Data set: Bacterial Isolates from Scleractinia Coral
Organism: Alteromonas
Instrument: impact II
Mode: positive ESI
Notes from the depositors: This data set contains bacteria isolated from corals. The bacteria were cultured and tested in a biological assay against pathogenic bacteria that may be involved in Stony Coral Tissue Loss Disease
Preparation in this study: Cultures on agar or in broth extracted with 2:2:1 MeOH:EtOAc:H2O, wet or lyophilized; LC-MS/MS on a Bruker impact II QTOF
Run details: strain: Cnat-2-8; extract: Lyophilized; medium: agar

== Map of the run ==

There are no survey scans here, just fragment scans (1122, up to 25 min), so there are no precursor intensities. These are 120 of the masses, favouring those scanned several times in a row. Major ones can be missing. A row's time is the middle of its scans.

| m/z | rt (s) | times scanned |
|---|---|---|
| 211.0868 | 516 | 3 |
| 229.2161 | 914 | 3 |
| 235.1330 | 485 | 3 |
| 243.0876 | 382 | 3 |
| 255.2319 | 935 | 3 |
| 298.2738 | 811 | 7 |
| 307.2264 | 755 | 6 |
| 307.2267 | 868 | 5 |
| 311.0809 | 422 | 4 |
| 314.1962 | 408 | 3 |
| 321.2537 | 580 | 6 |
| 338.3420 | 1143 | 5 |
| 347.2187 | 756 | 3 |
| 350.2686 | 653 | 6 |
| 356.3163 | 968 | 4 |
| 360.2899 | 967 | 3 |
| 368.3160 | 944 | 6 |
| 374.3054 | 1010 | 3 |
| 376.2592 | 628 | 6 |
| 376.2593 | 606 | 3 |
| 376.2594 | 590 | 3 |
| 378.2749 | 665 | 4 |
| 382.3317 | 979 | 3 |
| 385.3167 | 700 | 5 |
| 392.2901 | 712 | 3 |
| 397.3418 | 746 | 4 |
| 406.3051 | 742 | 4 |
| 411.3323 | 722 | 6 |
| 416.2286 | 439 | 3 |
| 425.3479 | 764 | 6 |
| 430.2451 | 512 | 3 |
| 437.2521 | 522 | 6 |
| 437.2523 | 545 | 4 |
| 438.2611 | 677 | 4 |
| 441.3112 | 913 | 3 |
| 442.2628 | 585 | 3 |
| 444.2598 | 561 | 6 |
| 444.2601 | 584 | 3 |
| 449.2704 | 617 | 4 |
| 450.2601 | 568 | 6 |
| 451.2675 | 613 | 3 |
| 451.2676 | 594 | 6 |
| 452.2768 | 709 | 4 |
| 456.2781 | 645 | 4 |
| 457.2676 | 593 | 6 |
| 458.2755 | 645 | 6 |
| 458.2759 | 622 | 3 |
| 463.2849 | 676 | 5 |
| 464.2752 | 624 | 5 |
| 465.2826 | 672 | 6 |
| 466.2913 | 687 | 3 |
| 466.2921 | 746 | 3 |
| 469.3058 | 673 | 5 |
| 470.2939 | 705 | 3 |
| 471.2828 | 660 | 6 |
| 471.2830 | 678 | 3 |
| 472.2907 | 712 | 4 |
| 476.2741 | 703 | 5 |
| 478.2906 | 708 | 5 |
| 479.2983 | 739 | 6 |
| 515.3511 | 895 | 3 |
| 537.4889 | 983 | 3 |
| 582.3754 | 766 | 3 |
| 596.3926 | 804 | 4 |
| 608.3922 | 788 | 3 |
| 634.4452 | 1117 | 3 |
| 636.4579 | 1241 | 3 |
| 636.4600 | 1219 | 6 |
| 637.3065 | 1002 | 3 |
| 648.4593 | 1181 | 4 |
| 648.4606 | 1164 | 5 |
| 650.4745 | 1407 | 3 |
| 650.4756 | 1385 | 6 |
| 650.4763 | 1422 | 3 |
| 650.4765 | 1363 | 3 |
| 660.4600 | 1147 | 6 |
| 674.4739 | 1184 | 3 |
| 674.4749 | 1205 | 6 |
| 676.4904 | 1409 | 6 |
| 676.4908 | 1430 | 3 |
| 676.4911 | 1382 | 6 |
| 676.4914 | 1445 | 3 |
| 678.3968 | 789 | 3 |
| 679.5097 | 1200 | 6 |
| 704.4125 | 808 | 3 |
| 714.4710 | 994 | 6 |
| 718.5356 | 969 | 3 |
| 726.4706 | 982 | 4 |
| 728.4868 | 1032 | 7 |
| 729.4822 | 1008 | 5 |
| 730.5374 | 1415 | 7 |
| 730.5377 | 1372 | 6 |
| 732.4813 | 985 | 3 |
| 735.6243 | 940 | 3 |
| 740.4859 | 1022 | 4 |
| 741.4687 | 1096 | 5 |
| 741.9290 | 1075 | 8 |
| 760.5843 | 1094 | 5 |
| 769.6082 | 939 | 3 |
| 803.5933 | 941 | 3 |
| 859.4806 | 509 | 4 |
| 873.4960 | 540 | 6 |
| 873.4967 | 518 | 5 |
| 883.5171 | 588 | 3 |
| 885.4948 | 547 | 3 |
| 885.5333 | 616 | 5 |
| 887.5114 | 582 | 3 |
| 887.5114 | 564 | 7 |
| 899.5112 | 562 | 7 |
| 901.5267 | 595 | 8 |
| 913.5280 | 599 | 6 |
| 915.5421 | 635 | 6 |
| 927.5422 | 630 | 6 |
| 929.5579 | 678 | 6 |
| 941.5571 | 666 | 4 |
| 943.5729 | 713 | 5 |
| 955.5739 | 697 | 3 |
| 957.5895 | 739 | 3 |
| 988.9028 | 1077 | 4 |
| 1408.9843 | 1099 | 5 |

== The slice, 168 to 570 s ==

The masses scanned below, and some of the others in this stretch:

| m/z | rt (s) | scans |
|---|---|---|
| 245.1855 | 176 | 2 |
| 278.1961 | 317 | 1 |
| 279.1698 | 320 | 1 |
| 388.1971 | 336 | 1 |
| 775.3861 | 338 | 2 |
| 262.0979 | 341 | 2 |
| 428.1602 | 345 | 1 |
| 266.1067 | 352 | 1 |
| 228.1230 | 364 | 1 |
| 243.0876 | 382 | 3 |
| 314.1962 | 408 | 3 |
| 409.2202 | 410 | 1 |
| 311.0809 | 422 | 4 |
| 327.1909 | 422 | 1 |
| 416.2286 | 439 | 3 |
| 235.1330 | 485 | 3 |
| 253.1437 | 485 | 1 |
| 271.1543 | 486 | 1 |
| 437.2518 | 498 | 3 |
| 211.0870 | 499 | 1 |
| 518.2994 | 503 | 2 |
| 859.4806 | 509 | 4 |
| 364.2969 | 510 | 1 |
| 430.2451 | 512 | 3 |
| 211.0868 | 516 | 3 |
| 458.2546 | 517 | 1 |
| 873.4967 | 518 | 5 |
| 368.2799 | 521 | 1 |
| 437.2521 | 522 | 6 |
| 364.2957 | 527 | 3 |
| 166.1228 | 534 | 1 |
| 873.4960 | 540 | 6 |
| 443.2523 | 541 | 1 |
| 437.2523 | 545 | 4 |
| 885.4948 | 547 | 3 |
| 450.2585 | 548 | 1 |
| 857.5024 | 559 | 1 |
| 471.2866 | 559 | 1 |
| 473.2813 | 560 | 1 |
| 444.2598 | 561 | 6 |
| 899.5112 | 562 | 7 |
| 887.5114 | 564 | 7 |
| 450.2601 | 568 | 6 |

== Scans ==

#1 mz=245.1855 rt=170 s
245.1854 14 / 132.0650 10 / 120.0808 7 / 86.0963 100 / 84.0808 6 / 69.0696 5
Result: C12H25N2O3+; most likely C12H24N2O3 as [M+H]+. No structure assigned. (p = 0.98). Class: Carboxylic acids and derivatives.
Fragment ions:
- 245.1854 C12H25N2O3+ (precursor)
- 132.0650 C5H10NO3+
- 120.0808 C8H10N+
- 86.0963 C5H12N+
- 84.0808 C5H10N+
- 69.0696 C5H9+

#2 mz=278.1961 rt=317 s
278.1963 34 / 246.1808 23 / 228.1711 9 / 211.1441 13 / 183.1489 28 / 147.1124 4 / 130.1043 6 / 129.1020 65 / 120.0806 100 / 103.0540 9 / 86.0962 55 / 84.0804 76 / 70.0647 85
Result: Tentative formulas, best first: C13H28NO5+ 0.69. By mass alone: 86.0962 C5H12N+, 84.0804 C5H10N+, 70.0647 C4H8N+. Often a marker: 86.0962 (leucine or isoleucine immonium), 84.0804 (lysine or pipecolate immonium), 70.0647 (proline immonium); isomers are possible.

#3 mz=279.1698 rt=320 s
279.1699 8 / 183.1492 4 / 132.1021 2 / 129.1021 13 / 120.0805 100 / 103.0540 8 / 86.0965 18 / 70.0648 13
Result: [M+H]+ of C15H22N2O3; a weak lead is H-Leu-Phe-OH, CC(C)CC(N)C(=O)NC(Cc1ccccc1)C(=O)O or something close to it. (p = 0.68). Class: Carboxylic acids and derivatives.
Chance of each structure for C15H22N2O3 [M+H]+:
- H-Leu-Phe-OH, CC(C)CC(N)C(=O)NC(Cc1ccccc1)C(=O)O: 0.31
- Phenylalanylisoleucine, CCC(C)C(NC(=O)C(N)Cc1ccccc1)C(=O)O: 0.11
- H-Ile-Phe, CCC(C)C(N)C(=O)NC(Cc1ccccc1)C(=O)O: 0.08
- H-Phe-Leu-OH, CC(C)CC(NC(=O)C(N)Cc1ccccc1)C(=O)O: 0.03
- something else: 0.47
Fragment ions:
- 279.1699 C15H23N2O3+ (precursor)
- 129.1021 C6H13N2O+
- 120.0805 C8H10N+
- 103.0540 C8H7+
- 86.0965 C5H12N+
- 70.0648 C4H8N+

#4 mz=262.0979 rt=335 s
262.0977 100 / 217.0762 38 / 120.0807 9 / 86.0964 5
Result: C16H12N3O+; most likely C16H11N3O as [M+H]+. No structure assigned. (p = 0.71).
Chance of each structure for C16H11N3O [M+H]+:
- 10H-indolo[3,2-b]quinoline-11-carboxamide, NC(=O)c1c2ccccc2nc2c1[nH]c1ccccc12: 0.45
- something else: 0.55
Fragment ions:
- 262.0977 C16H12N3O+ (precursor)
- 217.0762 C15H9N2+

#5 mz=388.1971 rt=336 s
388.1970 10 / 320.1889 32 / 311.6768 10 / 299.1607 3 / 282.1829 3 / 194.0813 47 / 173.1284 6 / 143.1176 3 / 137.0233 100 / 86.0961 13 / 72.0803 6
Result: By mass alone: 173.1284 C8H17N2O2+, 86.0961 C5H12N+, 72.0803 C4H10N+.

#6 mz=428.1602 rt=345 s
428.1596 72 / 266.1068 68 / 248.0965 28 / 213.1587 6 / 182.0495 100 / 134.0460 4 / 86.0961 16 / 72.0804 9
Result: C17H26N5O6S+; most likely C17H25N5O6S as [M+H]+. No structure assigned. (p = 0.76).
Chance of each structure for C17H25N5O6S [M+H]+:
- CSc1nc(NCC=C(C)COC2OC(CO)C(O)C(O)C2O)c2[nH]cnc2n1 (in silico): 0.11
- something else: 0.89
Fragment ions:
- 428.1596 C17H26N5O6S+ (precursor)
- 266.1068 C11H16N5OS+
- 248.0965 C11H14N5S+
- 213.1587 C11H21N2O2+
- 182.0495 C6H8N5S+
- 86.0961 C5H12N+
- 72.0804 C4H10N+

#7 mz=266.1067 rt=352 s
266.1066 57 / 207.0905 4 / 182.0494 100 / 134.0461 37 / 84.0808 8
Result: C11H16N5OS+; most likely C11H15N5OS as [M+H]+. No structure assigned. (p = 0.92). Class: Imidazopyrimidines.
Chance of each structure for C11H15N5OS [M+H]+:
- CSc1nc(NCC=C(C)CO)c2[nH]cnc2n1: 0.34
- 2-methylsulfanyl-9-(oxan-2-yl)purin-6-amine, CSc1nc(N)c2ncn(C3CCCCO3)c2n1: 0.06
- C=C(C)CC(O)Nc1nc(SC)nc2nc[nH]c12: 0.05
- something else: 0.55
Fragment ions:
- 266.1066 C11H16N5OS+ (precursor)
- 182.0494 C6H8N5S+
- 134.0461 C5H4N5+
- 84.0808 C5H10N+

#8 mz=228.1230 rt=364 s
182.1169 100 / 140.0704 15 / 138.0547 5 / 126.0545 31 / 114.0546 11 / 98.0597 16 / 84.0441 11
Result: C11H18NO4+; most likely C11H17NO4 as [M+H]+. No structure assigned. (p = 0.96). Class: Carboxylic acids and derivatives.
Chance of each structure for C11H17NO4 [M+H]+:
- 2-(2,6-dioxopiperidin-1-yl)-4-methylpentanoic acid, CC(C)CC(C(=O)O)N1C(=O)CCCC1=O: 0.14
- 2-(2,6-dioxopiperidin-1-yl)-3-methylpentanoic acid, CCC(C)C(C(=O)O)N1C(=O)CCCC1=O: 0.14
- 2-(2,6-dioxopiperidin-1-yl)hexanoic acid, CCCCC(C(=O)O)N1C(=O)CCCC1=O: 0.08
- something else: 0.64
Fragment ions:
- 182.1169 C10H16NO2+
- 140.0704 C7H10NO2+
- 138.0547 C7H8NO2+
- 126.0545 C6H8NO2+
- 114.0546 C5H8NO2+
- 98.0597 C5H8NO+
- 84.0441 C4H6NO+

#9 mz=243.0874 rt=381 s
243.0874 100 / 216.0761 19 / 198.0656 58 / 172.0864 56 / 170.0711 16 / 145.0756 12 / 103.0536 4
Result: [M+H]+ of lumichrome (C12H10N4O2); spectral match. Cc1cc2nc3nc(O)nc(O)c3nc2cc1C. Class: Organoheterocyclic compounds > Pteridines and derivatives.
Fragment ions:
- 243.0874 C12H11N4O2+ (precursor)
- 216.0761 C11H10N3O2+
- 198.0656 C11H8N3O+
- 172.0864 C10H10N3+
- 170.0711 C10H8N3+
- 145.0756 C9H9N2+
- 103.0536 C8H7+

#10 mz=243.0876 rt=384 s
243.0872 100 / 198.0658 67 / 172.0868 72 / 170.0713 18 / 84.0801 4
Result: lumichrome, Cc1cc2nc3[nH]c(=O)[nH]c(=O)c3nc2cc1C; C12H10N4O2, [M+H]+. No standard was run. (p = 0.93). Class: Pteridines and derivatives.
Chance of each structure for C12H10N4O2 [M+H]+:
- lumichrome, Cc1cc2nc3[nH]c(=O)[nH]c(=O)c3nc2cc1C: 0.93
- something else: 0.07
Fragment ions:
- 243.0872 C12H11N4O2+ (precursor)
- 198.0658 C11H8N3O+
- 172.0868 C10H10N3+
- 170.0713 C10H8N3+

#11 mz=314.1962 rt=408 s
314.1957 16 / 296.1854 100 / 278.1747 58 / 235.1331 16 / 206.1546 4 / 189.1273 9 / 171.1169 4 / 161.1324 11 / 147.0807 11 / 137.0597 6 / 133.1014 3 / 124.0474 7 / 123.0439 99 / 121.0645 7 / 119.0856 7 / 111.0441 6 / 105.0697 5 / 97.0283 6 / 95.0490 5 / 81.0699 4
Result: C16H28NO5+; most likely C16H27NO5 as [M+H]+. No structure assigned. (p = 0.81).
Fragment ions:
- 314.1957 C16H28NO5+ (precursor)
- 296.1854 C16H26NO4+
- 278.1747 C16H24NO3+
- 235.1331 C14H19O3+
- 206.1546 C13H20NO+
- 189.1273 C13H17O+
- 161.1324 C12H17+
- 147.0807 C10H11O+
- 137.0597 C8H9O2+
- 123.0439 C7H7O2+
- 121.0645 C8H9O+
- 119.0856 C9H11+
- 111.0441 C6H7O2+
- 105.0697 C8H9+
- 97.0283 C5H5O2+
- 95.0490 C6H7O+
- 81.0699 C6H9+

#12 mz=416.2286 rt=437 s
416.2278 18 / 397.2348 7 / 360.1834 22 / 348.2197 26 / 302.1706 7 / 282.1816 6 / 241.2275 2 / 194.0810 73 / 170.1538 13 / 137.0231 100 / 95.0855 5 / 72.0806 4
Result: By mass alone: 170.1538 C10H20NO+, 95.0855 C7H11+.

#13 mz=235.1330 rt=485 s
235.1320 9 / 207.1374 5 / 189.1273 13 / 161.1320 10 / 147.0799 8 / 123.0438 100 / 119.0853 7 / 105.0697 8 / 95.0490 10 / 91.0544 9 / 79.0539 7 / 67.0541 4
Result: Composition C14H19O3+; not identified further. (p = 1.00).
Fragment ions:
- 235.1320 C14H19O3+ (precursor)
- 207.1374 C13H19O2+
- 189.1273 C13H17O+
- 161.1320 C12H17+
- 147.0799 C10H11O+
- 123.0438 C7H7O2+
- 119.0853 C9H11+
- 105.0697 C8H9+
- 95.0490 C6H7O+
- 91.0544 C7H7+
- 79.0539 C6H7+
- 67.0541 C5H7+

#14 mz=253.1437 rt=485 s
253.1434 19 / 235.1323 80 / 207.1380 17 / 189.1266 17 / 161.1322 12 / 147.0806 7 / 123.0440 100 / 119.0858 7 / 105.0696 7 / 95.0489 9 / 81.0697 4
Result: Composition C14H21O4+; not identified further. (p = 0.98).
Fragment ions:
- 253.1434 C14H21O4+ (precursor)
- 235.1323 C14H19O3+
- 207.1380 C13H19O2+
- 189.1266 C13H17O+
- 161.1322 C12H17+
- 147.0806 C10H11O+
- 123.0440 C7H7O2+
- 119.0858 C9H11+
- 105.0696 C8H9+
- 95.0489 C6H7O+
- 81.0697 C6H9+

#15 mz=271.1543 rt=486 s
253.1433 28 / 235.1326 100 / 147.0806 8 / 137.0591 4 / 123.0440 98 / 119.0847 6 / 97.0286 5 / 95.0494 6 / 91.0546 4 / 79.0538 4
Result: Tentative composition C14H23O5+. (p = 0.85).
Fragment ions:
- 253.1433 C14H21O4+
- 235.1326 C14H19O3+
- 147.0806 C10H11O+
- 137.0591 C8H9O2+
- 123.0440 C7H7O2+
- 119.0847 C9H11+
- 97.0286 C5H5O2+
- 95.0494 C6H7O+
- 79.0538 C6H7+

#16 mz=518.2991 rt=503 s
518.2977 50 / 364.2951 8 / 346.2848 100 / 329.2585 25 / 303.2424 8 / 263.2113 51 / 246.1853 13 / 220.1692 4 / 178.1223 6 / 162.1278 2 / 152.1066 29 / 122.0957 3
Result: Tentative formulas, best first: C29H41N3NaO4+ 0.17. By mass alone: 152.1066 C9H14NO+.

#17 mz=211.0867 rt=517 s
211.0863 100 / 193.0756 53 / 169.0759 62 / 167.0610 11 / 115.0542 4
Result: [M+H]+ of C13H10N2O, probably 1-acetyl beta carboline, CC(=O)c1nccc2c1[nH]c1ccccc12. (p = 0.74).
Chance of each structure for C13H10N2O [M+H]+:
- 1-acetyl beta carboline, CC(=O)c1nccc2c1[nH]c1ccccc12: 0.74
- 1-(3H-benzo[e]benzimidazol-2-yl)ethanone, CC(=O)c1nc2c(ccc3ccccc32)[nH]1: 0.05
- something else: 0.21
Fragment ions:
- 211.0863 C13H11N2O+ (precursor)
- 193.0756 C13H9N2+
- 169.0759 C11H9N2+
- 167.0610 C11H7N2+
- 115.0542 C9H7+

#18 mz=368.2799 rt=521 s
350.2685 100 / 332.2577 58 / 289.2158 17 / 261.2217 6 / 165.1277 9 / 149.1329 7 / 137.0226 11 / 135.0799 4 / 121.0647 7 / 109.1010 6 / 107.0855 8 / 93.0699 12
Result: Composition C21H38NO4+; not identified further. (p = 0.99).
Fragment ions:
- 350.2685 C21H36NO3+
- 332.2577 C21H34NO2+
- 289.2158 C19H29O2+
- 261.2217 C18H29O+
- 165.1277 C11H17O+
- 149.1329 C11H17+
- 137.0226 C7H5O3+
- 135.0799 C9H11O+
- 121.0647 C8H9O+
- 109.1010 C8H13+
- 107.0855 C8H11+
- 93.0699 C7H9+

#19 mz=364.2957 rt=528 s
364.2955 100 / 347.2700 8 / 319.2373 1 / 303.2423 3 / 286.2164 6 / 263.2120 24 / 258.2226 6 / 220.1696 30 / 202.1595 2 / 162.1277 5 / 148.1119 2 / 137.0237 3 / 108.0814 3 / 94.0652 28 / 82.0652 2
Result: Tentative composition C21H38N3O2+. (p = 0.88).
Fragment ions:
- 364.2955 C21H38N3O2+ (precursor)
- 347.2700 C21H35N2O2+
- 303.2423 C19H31N2O+
- 286.2164 C19H28NO+
- 263.2120 C16H27N2O+
- 220.1696 C14H22NO+
- 202.1595 C14H20N+
- 162.1277 C11H16N+
- 148.1119 C10H14N+
- 108.0814 C7H10N+
- 94.0652 C6H8N+
- 82.0652 C5H8N+

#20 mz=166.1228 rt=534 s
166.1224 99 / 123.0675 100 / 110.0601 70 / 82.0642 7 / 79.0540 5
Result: Composition C10H16NO+; not identified further. (p = 1.00).
Fragment ions:
- 166.1224 C10H16NO+ (precursor)
- 123.0675 C7H9NO+•
- 110.0601 C6H8NO+
- 82.0642 C5H8N+
- 79.0540 C6H7+

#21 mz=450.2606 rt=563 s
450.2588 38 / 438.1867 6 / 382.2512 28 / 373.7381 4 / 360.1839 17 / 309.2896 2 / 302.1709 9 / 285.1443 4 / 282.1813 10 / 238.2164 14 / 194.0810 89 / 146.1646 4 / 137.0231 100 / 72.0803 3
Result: Tentative formulas, best first: C21H41NO7P+ 0.12.

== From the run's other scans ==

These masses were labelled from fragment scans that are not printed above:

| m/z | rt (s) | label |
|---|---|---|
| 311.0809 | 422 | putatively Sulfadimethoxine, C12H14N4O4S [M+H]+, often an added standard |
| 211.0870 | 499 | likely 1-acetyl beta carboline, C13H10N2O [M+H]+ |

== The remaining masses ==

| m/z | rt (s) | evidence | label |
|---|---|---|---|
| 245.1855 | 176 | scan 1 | probably C12H24N2O3 [M+H]+ |
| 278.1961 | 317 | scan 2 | not assigned |
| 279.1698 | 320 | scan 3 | tentatively H-Leu-Phe-OH or an isomer, C15H22N2O3 [M+H]+ |
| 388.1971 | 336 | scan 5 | not assigned |
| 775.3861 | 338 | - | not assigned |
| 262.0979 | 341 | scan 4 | probably C16H11N3O [M+H]+ |
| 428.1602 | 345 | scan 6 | probably C17H25N5O6S [M+H]+ |
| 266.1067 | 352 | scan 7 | probably C11H15N5OS [M+H]+ |
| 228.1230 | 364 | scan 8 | probably C11H17NO4 [M+H]+ |
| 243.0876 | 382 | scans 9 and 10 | putatively lumichrome, C12H10N4O2 [M+H]+ |
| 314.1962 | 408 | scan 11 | probably C16H27NO5 [M+H]+ |
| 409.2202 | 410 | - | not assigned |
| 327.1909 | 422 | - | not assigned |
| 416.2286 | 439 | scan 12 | not assigned |
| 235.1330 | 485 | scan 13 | C14H19O3+ |
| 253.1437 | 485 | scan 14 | C14H21O4+ |
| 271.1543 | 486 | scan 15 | tentatively C14H23O5+ |
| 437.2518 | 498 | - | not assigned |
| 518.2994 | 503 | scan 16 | not assigned |
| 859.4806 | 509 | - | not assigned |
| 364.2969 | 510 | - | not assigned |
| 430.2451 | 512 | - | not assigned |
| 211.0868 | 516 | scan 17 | likely 1-acetyl beta carboline, C13H10N2O [M+H]+ |
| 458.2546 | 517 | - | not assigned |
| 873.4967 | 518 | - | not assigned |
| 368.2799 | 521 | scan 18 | C21H38NO4+ |
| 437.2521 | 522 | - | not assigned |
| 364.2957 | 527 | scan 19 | tentatively C21H38N3O2+ |
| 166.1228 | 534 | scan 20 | C10H16NO+ |
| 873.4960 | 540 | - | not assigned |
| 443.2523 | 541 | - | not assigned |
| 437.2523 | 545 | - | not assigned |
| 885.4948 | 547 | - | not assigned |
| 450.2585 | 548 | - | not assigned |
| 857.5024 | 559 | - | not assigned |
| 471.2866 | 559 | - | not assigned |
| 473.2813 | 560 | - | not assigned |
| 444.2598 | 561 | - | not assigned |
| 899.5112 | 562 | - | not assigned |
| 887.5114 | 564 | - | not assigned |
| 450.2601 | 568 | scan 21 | not assigned |